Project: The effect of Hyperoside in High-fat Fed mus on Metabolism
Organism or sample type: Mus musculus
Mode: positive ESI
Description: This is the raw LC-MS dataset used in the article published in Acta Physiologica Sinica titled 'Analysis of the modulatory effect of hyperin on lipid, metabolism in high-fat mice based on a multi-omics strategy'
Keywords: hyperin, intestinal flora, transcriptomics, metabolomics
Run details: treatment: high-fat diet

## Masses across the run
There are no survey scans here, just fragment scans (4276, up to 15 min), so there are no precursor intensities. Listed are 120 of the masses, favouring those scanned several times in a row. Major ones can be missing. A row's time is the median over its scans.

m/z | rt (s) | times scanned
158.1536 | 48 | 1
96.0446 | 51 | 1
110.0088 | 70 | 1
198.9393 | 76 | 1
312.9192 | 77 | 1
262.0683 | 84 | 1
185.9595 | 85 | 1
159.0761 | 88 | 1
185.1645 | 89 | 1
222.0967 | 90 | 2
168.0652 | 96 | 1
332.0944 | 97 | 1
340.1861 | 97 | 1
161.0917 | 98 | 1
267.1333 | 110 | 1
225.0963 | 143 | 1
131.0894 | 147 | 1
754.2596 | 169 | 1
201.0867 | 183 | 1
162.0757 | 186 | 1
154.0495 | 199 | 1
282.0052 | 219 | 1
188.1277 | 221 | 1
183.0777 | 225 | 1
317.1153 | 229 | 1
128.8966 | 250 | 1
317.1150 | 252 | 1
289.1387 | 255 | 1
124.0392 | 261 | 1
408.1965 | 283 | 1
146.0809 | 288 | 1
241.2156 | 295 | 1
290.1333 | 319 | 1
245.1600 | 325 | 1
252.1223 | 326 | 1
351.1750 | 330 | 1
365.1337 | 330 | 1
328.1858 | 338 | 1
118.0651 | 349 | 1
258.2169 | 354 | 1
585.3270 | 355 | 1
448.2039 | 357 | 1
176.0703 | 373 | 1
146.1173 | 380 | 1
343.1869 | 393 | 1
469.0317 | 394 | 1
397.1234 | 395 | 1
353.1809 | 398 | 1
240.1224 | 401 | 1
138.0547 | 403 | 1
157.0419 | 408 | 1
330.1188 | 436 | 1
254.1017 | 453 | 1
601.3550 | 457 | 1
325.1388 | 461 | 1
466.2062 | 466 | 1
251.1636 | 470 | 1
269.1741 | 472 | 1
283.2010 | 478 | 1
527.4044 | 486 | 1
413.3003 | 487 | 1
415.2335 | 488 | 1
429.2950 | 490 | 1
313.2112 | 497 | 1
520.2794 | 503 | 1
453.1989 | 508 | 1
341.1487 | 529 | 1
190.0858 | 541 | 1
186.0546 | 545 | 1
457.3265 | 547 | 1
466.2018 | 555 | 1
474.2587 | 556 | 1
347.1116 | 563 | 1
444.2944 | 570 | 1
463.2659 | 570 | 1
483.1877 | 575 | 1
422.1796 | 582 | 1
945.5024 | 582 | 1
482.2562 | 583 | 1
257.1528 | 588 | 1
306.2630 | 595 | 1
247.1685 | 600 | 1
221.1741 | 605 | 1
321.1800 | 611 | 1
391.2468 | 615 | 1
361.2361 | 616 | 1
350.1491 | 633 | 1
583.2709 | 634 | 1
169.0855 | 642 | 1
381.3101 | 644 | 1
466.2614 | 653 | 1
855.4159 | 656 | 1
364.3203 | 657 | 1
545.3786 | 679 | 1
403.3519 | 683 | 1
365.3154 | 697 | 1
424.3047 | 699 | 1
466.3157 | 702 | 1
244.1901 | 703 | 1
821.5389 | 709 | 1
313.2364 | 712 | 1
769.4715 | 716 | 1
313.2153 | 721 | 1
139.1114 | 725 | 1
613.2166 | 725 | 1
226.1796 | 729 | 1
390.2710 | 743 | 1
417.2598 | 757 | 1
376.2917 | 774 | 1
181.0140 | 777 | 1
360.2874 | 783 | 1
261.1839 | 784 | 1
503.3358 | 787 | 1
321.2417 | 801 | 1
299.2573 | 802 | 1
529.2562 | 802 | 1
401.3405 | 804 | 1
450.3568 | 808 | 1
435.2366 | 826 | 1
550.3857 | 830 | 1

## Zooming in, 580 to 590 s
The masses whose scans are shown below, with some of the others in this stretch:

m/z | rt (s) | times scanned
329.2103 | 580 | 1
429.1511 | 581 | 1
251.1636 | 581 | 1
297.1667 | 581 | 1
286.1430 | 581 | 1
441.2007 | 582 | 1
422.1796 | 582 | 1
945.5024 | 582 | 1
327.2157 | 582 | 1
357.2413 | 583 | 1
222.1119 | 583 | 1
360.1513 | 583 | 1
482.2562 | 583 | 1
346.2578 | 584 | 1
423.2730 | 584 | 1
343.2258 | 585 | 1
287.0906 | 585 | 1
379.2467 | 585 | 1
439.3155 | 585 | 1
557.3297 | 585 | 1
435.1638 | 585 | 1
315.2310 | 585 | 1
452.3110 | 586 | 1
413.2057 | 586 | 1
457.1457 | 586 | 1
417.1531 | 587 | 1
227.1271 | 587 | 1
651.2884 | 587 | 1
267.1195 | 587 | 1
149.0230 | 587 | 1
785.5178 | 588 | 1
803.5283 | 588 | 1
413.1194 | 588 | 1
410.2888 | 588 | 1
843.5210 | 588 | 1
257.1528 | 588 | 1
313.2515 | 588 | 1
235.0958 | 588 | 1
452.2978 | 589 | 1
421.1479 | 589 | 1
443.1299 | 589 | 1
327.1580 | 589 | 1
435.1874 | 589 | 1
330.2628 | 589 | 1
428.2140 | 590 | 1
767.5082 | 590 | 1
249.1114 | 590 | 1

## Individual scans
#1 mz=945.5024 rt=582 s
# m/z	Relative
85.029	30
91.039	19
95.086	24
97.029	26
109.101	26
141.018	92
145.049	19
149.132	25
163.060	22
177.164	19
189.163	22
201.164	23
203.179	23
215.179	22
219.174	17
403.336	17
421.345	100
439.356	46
Ion C47H77O19+, likely [M+H]+ of C47H76O19; structure open. (p = 0.98).
Possible structures for C47H76O19 [M+H]+ (probability):
  Kudzusaponin SA2, CC1(C)CC2C3=CCC4C5(C)CCC(OC6OC(C(=O)O)C(O)C(O)C6OC6OC(CO)C(O)C(O)C6O)C(C)(CO)C5CCC4(C)C3(C)CCC2(C)C(OC2OCC(O)C(O)C2O)C1O: 15%
  not listed: 85%
Peaks:
  439.356 C30H47O2+
  421.345 C30H45O+
  403.336 C30H43+
  219.174 C15H23O+
  215.179 C16H23+
  203.179 C15H23+
  201.164 C15H21+
  189.163 C14H21+
  177.164 C13H21+
  163.060 C6H11O5+
  149.132 C11H17+
  145.049 C6H9O4+
  141.018 C6H5O4+
  109.101 C8H13+
  97.029 C5H5O2+
  95.086 C7H11+
  91.039 C3H7O3+
  85.029 C4H5O2+

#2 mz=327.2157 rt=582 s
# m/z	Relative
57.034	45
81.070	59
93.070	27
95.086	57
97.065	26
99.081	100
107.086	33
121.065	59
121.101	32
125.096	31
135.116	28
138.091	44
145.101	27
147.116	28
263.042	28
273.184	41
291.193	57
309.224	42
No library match. No formula scored well. Precursor loses 3 H2O to 273.184. Low-mass fragments fit 147.116 C11H15+, 145.101 C11H13+, 138.091 C8H12NO+, 135.116 C10H15+, 125.096 C8H13O+, 121.101 C9H13+, 121.065 C8H9O+, 107.086 C8H11+, 99.081 C6H11O+, 97.065 C6H9O+, 95.086 C7H11+, 93.070 C7H9+, 81.070 C6H9+.

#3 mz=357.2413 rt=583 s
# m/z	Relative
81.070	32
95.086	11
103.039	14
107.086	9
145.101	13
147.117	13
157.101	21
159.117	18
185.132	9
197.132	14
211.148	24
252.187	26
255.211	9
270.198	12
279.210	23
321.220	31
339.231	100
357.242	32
The ion is C23H33O3+. (p = 1.00). Class: Steroids and steroid derivatives.
Peaks:
  357.242 C23H33O3+ precursor
  339.231 C23H31O2+
  321.220 C23H29O+
  279.210 C21H27+
  270.198 C19H26O+•
  255.211 C19H27+
  252.187 C19H24+•
  211.148 C16H19+
  197.132 C15H17+
  185.132 C14H17+
  159.117 C12H15+
  157.101 C12H13+
  147.117 C11H15+
  145.101 C11H13+
  107.086 C8H11+
  103.039 C4H7O3+
  95.086 C7H11+
  81.070 C6H9+

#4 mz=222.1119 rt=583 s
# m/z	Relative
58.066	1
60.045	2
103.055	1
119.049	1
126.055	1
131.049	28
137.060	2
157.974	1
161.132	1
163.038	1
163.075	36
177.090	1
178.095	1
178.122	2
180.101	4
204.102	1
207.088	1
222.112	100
[M+H]+ of C12H15NO3; a weak lead is N-[3-(4-hydroxy-3-methoxyphenyl)prop-2-enyl]acetamide, COc1cc(C=CCNC(C)=O)ccc1O or something close to it. (p = 0.52). Class: Phenols.
Possible structures for C12H15NO3 [M+H]+ (probability):
  N-[3-(4-hydroxy-3-methoxyphenyl)prop-2-enyl]acetamide, COc1cc(C=CCNC(C)=O)ccc1O: 39%
  not listed: 61%
Peaks:
  222.112 C12H16NO3+ precursor
  180.101 C10H14NO2+
  178.122 C11H16NO+
  163.075 C10H11O2+
  137.060 C8H9O2+
  131.049 C9H7O+
  60.045 C2H6NO+

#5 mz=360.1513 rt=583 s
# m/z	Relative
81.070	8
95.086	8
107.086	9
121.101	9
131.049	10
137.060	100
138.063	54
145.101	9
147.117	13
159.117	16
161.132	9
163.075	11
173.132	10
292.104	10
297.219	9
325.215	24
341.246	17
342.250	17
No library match. No formula scored well. Low-mass fragments fit 159.117 C12H15+, 147.117 C11H15+, 145.101 C11H13+, 121.101 C9H13+, 107.086 C8H11+, 95.086 C7H11+, 81.070 C6H9+.

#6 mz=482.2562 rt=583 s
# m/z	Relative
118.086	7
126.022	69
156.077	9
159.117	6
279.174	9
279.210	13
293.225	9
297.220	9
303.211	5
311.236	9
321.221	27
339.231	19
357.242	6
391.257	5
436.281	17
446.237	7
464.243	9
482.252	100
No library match. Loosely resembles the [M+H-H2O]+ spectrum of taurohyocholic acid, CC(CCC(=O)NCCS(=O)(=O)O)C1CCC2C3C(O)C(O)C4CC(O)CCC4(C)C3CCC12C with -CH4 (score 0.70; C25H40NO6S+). No formula scored well. Precursor loses 2 H2O to 446.237. Low-mass fragments fit 159.117 C12H15+, 156.077 C6H10N3O2+, 118.086 C5H12NO2+.

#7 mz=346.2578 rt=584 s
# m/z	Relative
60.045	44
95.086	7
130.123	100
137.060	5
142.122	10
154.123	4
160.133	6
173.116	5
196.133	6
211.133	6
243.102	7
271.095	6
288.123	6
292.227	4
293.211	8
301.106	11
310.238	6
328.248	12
Tentative composition C18H36NO5+. The call may need more than this one scan. (p = 0.59).
Peaks:
  328.248 C18H34NO4+
  310.238 C18H32NO3+
  293.211 C18H29O3+
  292.227 C18H30NO2+
  173.116 C9H17O3+
  160.133 C8H18NO2+
  154.123 C9H16NO+
  137.060 C8H9O2+
  95.086 C7H11+

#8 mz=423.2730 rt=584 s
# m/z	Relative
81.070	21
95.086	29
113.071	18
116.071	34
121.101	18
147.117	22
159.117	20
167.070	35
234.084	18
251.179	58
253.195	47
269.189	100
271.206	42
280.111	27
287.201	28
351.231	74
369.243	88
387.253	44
Ion C24H39O6+, likely [M+H]+ of C24H38O6; structure open. (p = 0.91). Class: Steroids and steroid derivatives.
Peaks:
  387.253 C24H35O4+
  369.243 C24H33O3+
  351.231 C24H31O2+
  287.201 C19H27O2+
  271.206 C19H27O+
  167.070 C9H11O3+
  159.117 C12H15+
  147.117 C11H15+
  121.101 C9H13+
  95.086 C7H11+
  81.070 C6H9+

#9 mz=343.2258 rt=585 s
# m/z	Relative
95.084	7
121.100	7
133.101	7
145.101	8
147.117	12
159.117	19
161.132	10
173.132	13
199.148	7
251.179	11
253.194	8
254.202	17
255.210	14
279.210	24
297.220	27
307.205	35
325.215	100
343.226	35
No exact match. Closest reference: 3a,4b,7a-trihydroxy-5b-cholanoic acid, CC(CCC(=O)O)C1CCC2C3C(O)CC4C(O)C(O)CCC4(C)C3CCC12C ([M+H-2H2O]+ 373.2737), shifted by -30.0470 (-C2H6). Ion formula C22H31O3+. The scaffold is a hypothesis.
Peaks:
  343.226 C22H31O3+ precursor
  325.215 C22H29O2+
  307.205 C22H27O+
  255.210 C19H27+
  254.202 C19H26+•
  199.148 C15H19+
  173.132 C13H17+
  161.132 C12H17+
  159.117 C12H15+
  147.117 C11H15+
  145.101 C11H13+
  133.101 C10H13+

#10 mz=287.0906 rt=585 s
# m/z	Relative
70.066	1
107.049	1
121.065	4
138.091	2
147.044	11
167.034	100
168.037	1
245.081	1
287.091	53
Likely Sakuranetin, COc1cc(O)c2c(c1)OC(c1ccc(O)cc1)CC2=O (C16H14O5, [M+H]+). (p = 0.72). Class: Flavonoids.
Possible structures for C16H14O5 [M+H]+ (probability):
  Sakuranetin, COc1cc(O)c2c(c1)OC(c1ccc(O)cc1)CC2=O: 72%
  not listed: 28%
Peaks:
  287.091 C16H15O5+ precursor
  167.034 C8H7O4+
  147.044 C9H7O2+
  121.065 C8H9O+

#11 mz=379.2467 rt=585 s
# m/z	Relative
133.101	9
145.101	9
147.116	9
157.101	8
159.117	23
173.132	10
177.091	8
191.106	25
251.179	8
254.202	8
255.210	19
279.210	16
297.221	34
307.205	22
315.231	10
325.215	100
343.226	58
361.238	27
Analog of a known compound (CC(CCC(=O)O)C1CCC2C3C(=O)C(O)C4CC(O)CCC4(C)C3CCC12C); mass difference -28.0313, -C2H4. Ion C22H35O5+, neutral C22H34O5. The link is tentative.
Peaks:
  361.238 C22H33O4+
  343.226 C22H31O3+
  325.215 C22H29O2+
  307.205 C22H27O+
  297.221 C21H29O+
  279.210 C21H27+
  173.132 C13H17+
  159.117 C12H15+
  157.101 C12H13+
  147.116 C11H15+
  145.101 C11H13+
  133.101 C10H13+

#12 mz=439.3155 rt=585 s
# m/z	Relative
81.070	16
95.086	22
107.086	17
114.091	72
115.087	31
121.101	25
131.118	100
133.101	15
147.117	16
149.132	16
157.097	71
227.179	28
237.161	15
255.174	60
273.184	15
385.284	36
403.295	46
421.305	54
Ion C24H43N2O5+, likely [M+H]+ of C24H42N2O5; structure open. (p = 0.87).
Peaks:
  403.295 C24H39N2O3+
  227.179 C17H23+
  157.097 C7H13N2O2+
  149.132 C11H17+
  147.117 C11H15+
  133.101 C10H13+
  131.118 C6H15N2O+
  121.101 C9H13+
  115.087 C5H11N2O+
  114.091 C6H12NO+
  107.086 C8H11+
  95.086 C7H11+
  81.070 C6H9+

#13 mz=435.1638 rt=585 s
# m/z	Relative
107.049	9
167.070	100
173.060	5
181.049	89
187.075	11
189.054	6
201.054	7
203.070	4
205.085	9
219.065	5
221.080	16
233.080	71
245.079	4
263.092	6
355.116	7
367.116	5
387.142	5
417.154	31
Ion C22H27O9+, likely [M+H]+ of C22H26O9; structure open. (p = 1.00). Class: Furanoid lignans.
Possible structures for C22H26O9 [M+H]+ (probability):
  Ciwujiatone, COc1cc(C(=O)C2COC(c3cc(OC)c(O)c(OC)c3)C2CO)cc(OC)c1O: 45%
  COc1cc(C2OCC3C2COC3(O)c2cc(OC)c(O)c(OC)c2)cc(OC)c1O (in silico): 3%
  not listed: 52%
Peaks:
  417.154 C22H25O8+
  367.116 C21H19O6+
  263.092 C14H15O5+
  233.080 C13H13O4+
  221.080 C12H13O4+
  219.065 C12H11O4+
  205.085 C12H13O3+
  203.070 C12H11O3+
  201.054 C12H9O3+
  189.054 C11H9O3+
  187.075 C12H11O2+
  181.049 C9H9O4+
  173.060 C11H9O2+
  167.070 C9H11O3+
  107.049 C7H7O+

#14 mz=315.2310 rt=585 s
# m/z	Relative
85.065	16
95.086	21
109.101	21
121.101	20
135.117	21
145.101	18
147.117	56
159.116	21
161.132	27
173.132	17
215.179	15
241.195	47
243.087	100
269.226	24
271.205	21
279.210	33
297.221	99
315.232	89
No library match. No formula scored well. Precursor loses H2O to 297.221, 2 H2O to 279.210, CH2O2 to 269.226. Low-mass fragments fit 173.132 C13H17+, 161.132 C12H17+, 147.117 C11H15+, 145.101 C11H13+, 135.117 C10H15+, 121.101 C9H13+, 109.101 C8H13+, 95.086 C7H11+, 85.065 C5H9O+.

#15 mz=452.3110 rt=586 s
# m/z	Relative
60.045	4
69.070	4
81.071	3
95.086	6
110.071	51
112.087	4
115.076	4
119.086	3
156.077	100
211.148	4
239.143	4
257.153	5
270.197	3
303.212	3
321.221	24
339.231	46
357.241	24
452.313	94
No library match. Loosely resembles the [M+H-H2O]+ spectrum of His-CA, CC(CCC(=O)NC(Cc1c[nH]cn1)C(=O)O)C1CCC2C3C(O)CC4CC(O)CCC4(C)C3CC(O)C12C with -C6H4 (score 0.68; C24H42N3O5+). Ranked ion formulas (unconfirmed): C24H42N3O5+, score 0.67. The first would be C24H41N3O5 as [M+H]+. Under C24H42N3O5+: fragment formulas: 339.231 C23H31O2+, 321.221 C23H29O+, 211.148 C16H19+, 156.077 C6H10N3O2+, 110.071 C5H8N3+, 95.086 C7H11+.

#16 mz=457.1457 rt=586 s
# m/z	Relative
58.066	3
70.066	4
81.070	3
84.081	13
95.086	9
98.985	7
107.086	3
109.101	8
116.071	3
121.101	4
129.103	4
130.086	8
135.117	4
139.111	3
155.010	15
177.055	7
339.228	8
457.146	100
Elutes with scan 13, and the two masses fit one molecule, C22H26O9, as [M+H]+ there and [M+Na]+ here. Going by this scan only: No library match. No formula scored well. Low-mass fragments fit 139.111 C9H15O+, 135.117 C10H15+, 130.086 C6H12NO2+, 129.103 C6H13N2O+, 121.101 C9H13+, 116.071 C5H10NO2+, 109.101 C8H13+, 107.086 C8H11+, 95.086 C7H11+, 81.070 C6H9+.

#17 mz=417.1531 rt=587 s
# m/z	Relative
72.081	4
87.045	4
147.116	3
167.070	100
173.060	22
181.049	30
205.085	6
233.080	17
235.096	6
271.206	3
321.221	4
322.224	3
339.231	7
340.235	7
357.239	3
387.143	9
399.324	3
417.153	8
Elutes with scan 13, and the two masses fit one molecule, C22H26O9, as [M+H]+ there and [M+H-H2O]+ here. The ion is then C22H25O8+.
Possible structures for C22H26O9 [M+H-H2O]+ (probability):
  Ciwujiatone, COc1cc(C(=O)C2COC(c3cc(OC)c(O)c(OC)c3)C2CO)cc(OC)c1O: 34%
  not listed: 66%
Peaks:
  417.153 C22H25O8+ precursor
  387.143 C21H23O7+
  235.096 C13H15O4+
  233.080 C13H13O4+
  205.085 C12H13O3+
  181.049 C9H9O4+
  173.060 C11H9O2+
  167.070 C9H11O3+

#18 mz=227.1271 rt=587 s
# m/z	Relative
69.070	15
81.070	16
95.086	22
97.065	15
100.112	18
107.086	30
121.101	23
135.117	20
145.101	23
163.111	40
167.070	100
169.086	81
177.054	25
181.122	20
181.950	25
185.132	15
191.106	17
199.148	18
Ion C12H19O4+, likely [M+H]+ of C12H18O4; structure open. (p = 0.83).
Peaks:
  191.106 C12H15O2+
  181.122 C11H17O2+
  169.086 C9H13O3+
  167.070 C9H11O3+
  163.111 C11H15O+
  145.101 C11H13+
  135.117 C10H15+
  121.101 C9H13+
  107.086 C8H11+
  97.065 C6H9O+
  95.086 C7H11+
  81.070 C6H9+
  69.070 C5H9+

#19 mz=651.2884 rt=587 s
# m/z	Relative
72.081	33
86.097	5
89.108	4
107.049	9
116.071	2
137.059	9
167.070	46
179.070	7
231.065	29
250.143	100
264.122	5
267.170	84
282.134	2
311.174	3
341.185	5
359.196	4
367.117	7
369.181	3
Tentative composition C35H43N2O10+. (p = 0.69).
Peaks:
  367.117 C21H19O6+
  359.196 C20H27N2O4+
  267.170 C14H23N2O3+
  264.122 C14H18NO4+
  250.143 C14H20NO3+
  231.065 C13H11O4+
  179.070 C10H11O3+
  167.070 C9H11O3+
  137.059 C8H9O2+
  107.049 C7H7O+
  86.097 C5H12N+
  72.081 C4H10N+

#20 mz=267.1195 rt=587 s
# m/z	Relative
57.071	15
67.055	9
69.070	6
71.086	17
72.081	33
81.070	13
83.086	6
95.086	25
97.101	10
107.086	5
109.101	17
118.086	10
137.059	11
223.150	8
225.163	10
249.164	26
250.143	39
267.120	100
Tentative composition C12H20NaO5+. The call may need more than this one scan. (p = 0.56).
Peaks:
  267.120 C12H20NaO5+ precursor
  137.059 C8H9O2+
  109.101 C8H13+
  107.086 C8H11+
  97.101 C7H13+
  95.086 C7H11+
  83.086 C6H11+
  81.070 C6H9+
  71.086 C5H11+
  69.070 C5H9+
  67.055 C5H7+
  57.071 C4H9+

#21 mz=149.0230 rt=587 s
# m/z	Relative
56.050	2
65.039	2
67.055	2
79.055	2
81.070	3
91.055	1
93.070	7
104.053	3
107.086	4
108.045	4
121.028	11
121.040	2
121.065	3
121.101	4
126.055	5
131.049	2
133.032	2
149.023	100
The ion is C8H5O3+.

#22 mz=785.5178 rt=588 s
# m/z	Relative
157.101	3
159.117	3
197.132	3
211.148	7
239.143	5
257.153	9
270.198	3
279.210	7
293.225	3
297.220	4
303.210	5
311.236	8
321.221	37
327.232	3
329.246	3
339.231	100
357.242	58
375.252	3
Tentative composition C46H73O10+. (p = 0.77). Class: Steroids and steroid derivatives.
Peaks:
  357.242 C23H33O3+
  339.231 C23H31O2+
  321.221 C23H29O+
  311.236 C22H31O+
  303.210 C23H27+
  279.210 C21H27+
  257.153 C17H21O2+
  239.143 C17H19O+
  211.148 C16H19+

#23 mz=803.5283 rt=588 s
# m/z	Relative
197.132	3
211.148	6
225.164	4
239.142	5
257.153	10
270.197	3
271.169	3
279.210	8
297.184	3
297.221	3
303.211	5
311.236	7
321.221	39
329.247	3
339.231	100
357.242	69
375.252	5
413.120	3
Tentative composition C46H75O11+. Another ion of the same compound would help confirm this. (p = 0.73).
Peaks:
  375.252 C23H35O4+
  357.242 C23H33O3+
  339.231 C23H31O2+
  321.221 C23H29O+
  311.236 C22H31O+
  303.211 C23H27+
  279.210 C21H27+
  257.153 C17H21O2+
  239.142 C17H19O+
  211.148 C16H19+

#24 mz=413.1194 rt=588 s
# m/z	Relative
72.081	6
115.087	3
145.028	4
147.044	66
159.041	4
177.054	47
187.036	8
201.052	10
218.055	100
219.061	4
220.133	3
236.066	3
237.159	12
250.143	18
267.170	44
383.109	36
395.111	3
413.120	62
The ion is C20H22NaO8+. (p = 0.97).
Peaks:
  413.120 C20H22NaO8+ precursor
  383.109 C19H20NaO7+
  218.055 C10H11NaO4+•
  201.052 C10H10NaO3+
  187.036 C9H8NaO3+
  177.054 C10H9O3+
  147.044 C9H7O2+

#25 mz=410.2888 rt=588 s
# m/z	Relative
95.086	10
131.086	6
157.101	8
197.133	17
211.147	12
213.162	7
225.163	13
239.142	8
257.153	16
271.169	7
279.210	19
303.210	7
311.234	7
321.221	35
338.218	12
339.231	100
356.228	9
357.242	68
[M+NH4]+ of C23H36O5; a weak lead is CC(CC(=O)O)C1CCC2C3C(=O)CC4CC(O)CCC4(C)C3CC(O)C12C or something close to it. (p = 0.52). Class: Steroids and steroid derivatives.
Possible structures for C23H36O5 [M+NH4]+ (probability):
  CC(CC(=O)O)C1CCC2C3C(=O)CC4CC(O)CCC4(C)C3CC(O)C12C: 28%
  CC12CCC(O)CC1CC(=O)C1C2CC(O)C2(C)C(CCCC(=O)O)CCC12: 5%
  CC(CCC(=O)O)C1CCC2C3C(O)CC4CC(O)CCC4(C)C3CC3OC312: 4%
  not listed: 63%
Peaks:
  357.242 C23H33O3+
  339.231 C23H31O2+
  321.221 C23H29O+
  279.210 C21H27+
  225.163 C17H21+
  211.147 C16H19+
  197.133 C15H17+
  157.101 C12H13+
  131.086 C10H11+
  95.086 C7H11+

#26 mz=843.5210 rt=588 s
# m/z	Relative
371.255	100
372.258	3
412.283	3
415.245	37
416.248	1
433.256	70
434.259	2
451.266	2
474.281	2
Tentative composition C46H76NaO12+. (p = 0.73).
Peaks:
  433.256 C23H38NaO6+
  415.245 C23H36NaO5+
  371.255 C22H36NaO3+

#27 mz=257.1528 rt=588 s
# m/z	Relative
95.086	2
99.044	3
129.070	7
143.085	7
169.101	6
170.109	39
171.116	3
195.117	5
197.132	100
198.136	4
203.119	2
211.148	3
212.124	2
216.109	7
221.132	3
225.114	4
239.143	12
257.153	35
The ion is C17H21O2+. (p = 1.00).
Peaks:
  257.153 C17H21O2+ precursor
  239.143 C17H19O+
  197.132 C15H17+
  195.117 C15H15+
  170.109 C13H14+•
  169.101 C13H13+
  143.085 C11H11+
  129.070 C10H9+

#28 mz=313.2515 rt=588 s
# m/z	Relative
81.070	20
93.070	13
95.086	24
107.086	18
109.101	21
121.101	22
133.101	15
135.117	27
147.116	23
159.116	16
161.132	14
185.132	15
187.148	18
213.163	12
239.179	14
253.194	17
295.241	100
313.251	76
Level 3: related to the [M+H]+ ion of Ergosterol, CC(C)C(C)C=CC(C)C1CCC2C3=CC=C4CC(O)CCC4(C)C3CCC21C, with -C6H12 (-84.0939 Da). Ion C22H33O+, neutral C22H32O. The link is tentative.
Peaks:
  313.251 C22H33O+ precursor
  295.241 C22H31+
  253.194 C19H25+
  239.179 C18H23+
  213.163 C16H21+
  187.148 C14H19+
  185.132 C14H17+
  161.132 C12H17+
  159.116 C12H15+
  147.116 C11H15+
  135.117 C10H15+
  133.101 C10H13+
  121.101 C9H13+
  109.101 C8H13+
  107.086 C8H11+
  95.086 C7H11+
  93.070 C7H9+
  81.070 C6H9+

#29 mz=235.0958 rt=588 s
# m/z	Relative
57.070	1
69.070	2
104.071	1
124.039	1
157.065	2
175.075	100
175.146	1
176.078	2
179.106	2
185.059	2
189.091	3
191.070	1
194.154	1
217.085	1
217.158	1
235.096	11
Ion C13H15O4+, likely [M+H]+ of C13H14O4; structure open. (p = 0.85).
Peaks:
  235.096 C13H15O4+ precursor
  175.075 C11H11O2+

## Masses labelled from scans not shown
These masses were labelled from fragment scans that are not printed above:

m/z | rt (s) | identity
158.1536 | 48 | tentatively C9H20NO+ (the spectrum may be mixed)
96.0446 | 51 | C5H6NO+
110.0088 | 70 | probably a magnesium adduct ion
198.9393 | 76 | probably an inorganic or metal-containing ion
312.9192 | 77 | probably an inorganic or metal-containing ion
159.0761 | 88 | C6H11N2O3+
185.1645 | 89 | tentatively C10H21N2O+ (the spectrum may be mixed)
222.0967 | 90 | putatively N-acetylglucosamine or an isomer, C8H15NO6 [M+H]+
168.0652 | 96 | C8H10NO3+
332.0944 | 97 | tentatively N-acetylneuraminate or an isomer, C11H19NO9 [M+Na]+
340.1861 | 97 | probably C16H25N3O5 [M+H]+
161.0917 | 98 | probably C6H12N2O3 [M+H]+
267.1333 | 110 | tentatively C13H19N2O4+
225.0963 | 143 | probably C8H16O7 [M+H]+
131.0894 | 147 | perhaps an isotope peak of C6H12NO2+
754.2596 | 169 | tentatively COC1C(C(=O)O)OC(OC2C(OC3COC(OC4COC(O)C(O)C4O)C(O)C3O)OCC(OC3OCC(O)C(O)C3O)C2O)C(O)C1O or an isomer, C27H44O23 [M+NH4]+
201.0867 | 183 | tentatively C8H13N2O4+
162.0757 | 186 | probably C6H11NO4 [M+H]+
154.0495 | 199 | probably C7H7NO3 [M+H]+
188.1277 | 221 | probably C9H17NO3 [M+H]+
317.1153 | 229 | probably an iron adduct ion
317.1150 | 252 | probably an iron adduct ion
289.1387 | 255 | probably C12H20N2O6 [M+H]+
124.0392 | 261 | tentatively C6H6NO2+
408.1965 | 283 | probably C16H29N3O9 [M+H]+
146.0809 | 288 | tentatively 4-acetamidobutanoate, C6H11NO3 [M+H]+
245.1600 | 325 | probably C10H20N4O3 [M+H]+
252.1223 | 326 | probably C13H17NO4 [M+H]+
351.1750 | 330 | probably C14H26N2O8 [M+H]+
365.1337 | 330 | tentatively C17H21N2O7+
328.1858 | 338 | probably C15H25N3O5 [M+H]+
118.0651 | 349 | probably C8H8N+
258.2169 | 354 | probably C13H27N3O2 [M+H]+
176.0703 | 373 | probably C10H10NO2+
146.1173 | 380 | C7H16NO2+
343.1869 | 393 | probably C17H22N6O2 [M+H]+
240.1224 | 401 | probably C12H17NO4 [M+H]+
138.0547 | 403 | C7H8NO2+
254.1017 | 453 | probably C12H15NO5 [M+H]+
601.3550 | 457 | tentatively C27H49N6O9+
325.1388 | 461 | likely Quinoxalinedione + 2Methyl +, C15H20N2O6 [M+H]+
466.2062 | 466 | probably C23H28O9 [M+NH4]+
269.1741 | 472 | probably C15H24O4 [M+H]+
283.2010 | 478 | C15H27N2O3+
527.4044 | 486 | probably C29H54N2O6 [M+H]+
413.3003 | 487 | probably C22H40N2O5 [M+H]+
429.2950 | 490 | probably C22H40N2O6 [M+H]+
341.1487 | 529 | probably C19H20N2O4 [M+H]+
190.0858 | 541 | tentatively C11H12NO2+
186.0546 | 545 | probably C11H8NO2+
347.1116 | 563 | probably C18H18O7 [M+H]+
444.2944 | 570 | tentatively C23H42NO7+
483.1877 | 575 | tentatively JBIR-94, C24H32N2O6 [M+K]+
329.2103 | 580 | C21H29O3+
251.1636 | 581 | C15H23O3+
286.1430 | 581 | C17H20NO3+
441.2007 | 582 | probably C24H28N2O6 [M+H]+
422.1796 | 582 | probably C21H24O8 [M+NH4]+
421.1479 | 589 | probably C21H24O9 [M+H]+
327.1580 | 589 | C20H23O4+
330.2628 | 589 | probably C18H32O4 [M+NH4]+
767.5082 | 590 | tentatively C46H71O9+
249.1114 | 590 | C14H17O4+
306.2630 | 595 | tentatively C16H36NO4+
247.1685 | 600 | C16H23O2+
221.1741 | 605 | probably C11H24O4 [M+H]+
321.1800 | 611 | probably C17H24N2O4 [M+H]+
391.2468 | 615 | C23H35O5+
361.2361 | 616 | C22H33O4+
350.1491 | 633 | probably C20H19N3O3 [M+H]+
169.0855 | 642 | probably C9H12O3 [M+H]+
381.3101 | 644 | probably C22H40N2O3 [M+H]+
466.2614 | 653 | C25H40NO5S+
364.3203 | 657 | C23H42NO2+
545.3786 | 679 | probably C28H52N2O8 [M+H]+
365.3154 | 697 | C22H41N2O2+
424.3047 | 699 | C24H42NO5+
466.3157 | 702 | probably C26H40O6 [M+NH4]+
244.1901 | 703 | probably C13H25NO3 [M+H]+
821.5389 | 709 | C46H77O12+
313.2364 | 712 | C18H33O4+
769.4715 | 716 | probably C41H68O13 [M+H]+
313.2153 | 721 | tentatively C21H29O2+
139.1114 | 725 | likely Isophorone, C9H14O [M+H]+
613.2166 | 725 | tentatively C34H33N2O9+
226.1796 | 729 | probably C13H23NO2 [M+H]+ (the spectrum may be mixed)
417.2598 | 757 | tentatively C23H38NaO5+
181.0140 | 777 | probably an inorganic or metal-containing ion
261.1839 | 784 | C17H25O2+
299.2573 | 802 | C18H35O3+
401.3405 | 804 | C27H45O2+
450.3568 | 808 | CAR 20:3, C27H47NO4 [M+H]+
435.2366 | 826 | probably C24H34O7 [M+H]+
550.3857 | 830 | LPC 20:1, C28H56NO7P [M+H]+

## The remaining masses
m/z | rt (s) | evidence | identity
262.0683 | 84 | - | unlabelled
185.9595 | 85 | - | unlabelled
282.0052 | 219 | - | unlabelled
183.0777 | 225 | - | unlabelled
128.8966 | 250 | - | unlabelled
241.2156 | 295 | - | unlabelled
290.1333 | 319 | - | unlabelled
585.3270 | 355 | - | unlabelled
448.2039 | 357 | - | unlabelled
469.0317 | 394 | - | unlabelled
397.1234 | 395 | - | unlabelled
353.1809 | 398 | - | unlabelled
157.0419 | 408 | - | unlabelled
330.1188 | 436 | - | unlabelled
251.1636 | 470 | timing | probably [M+H-H2O]+ of the molecule that gives 269.1741 (C15H24O4)
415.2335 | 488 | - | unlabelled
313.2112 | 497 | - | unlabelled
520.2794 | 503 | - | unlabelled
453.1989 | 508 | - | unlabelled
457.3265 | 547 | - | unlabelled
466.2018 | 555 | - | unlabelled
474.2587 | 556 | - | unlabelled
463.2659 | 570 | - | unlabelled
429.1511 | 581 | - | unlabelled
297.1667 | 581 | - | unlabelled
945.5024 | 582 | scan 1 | probably C47H76O19 [M+H]+
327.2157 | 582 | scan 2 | unlabelled
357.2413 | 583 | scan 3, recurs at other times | C23H33O3+ (perhaps background, or a peak's tail)
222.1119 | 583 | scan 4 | tentatively N-[3-(4-hydroxy-3-methoxyphenyl)prop-2-enyl]acetamide or an isomer, C12H15NO3 [M+H]+
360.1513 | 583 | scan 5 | unlabelled
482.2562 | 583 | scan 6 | unlabelled
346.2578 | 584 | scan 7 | tentatively C18H36NO5+
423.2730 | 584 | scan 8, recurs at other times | probably C24H38O6 [M+H]+ (perhaps background, or a peak's tail)
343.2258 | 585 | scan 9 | C22H31O3+
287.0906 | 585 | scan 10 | likely Sakuranetin, C16H14O5 [M+H]+
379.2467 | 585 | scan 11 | C22H35O5+
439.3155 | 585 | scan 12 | probably C24H42N2O5 [M+H]+
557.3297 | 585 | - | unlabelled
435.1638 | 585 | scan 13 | probably C22H26O9 [M+H]+
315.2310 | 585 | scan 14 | unlabelled
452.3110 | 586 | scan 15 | unlabelled
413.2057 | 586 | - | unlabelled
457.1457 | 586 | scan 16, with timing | probably [M+Na]+ of the molecule that gives 435.1638 (C22H26O9)
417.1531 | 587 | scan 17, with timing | probably [M+H-H2O]+ of the molecule that gives 435.1638 (C22H26O9)
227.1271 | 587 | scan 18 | probably C12H18O4 [M+H]+
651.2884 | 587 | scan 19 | tentatively C35H43N2O10+
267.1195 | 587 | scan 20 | tentatively C12H20NaO5+
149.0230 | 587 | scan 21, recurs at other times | probably C8H5O3+ (perhaps background, or a peak's tail)
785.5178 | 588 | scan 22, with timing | probably [2M+H]+ of the molecule that gives 410.2888 (C23H36O5)
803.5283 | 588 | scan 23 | tentatively C46H75O11+
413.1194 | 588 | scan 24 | C20H22NaO8+
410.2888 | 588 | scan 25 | tentatively CC(CC(=O)O)C1CCC2C3C(=O)CC4CC(O)CCC4(C)C3CC(O)C12C or an isomer, C23H36O5 [M+NH4]+
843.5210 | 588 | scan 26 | tentatively C46H76NaO12+
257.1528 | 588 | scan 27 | C17H21O2+
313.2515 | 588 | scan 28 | probably C22H32O [M+H]+
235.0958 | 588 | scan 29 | probably C13H14O4 [M+H]+
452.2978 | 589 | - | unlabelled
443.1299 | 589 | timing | probably [M+Na]+ of the molecule that gives 421.1479 (C21H24O9)
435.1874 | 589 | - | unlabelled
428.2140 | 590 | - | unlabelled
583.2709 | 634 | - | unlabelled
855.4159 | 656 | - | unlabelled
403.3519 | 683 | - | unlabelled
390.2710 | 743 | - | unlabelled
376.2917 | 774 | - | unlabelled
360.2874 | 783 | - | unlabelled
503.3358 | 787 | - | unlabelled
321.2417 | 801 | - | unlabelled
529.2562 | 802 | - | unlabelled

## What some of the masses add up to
- At 472 s, 2 masses probably come from one molecule, C15H24O4: 269.1741 [M+H]+ and 251.1636 [M+H-H2O]+.
- At 585 s, 3 masses probably come from one molecule, C22H26O9: 435.1638 [M+H]+, 457.1457 [M+Na]+ and 417.1531 [M+H-H2O]+.
- At 588 s, 2 masses probably come from one molecule, tentatively CC(CC(=O)O)C1CCC2C3C(=O)CC4CC(O)CCC4(C)C3CC(O)C12C or an isomer (C23H36O5): 410.2888 [M+NH4]+ and 785.5178 [2M+H]+.
- At 589 s, 2 masses probably come from one molecule, C21H24O9: 421.1479 [M+H]+ and 443.1299 [M+Na]+.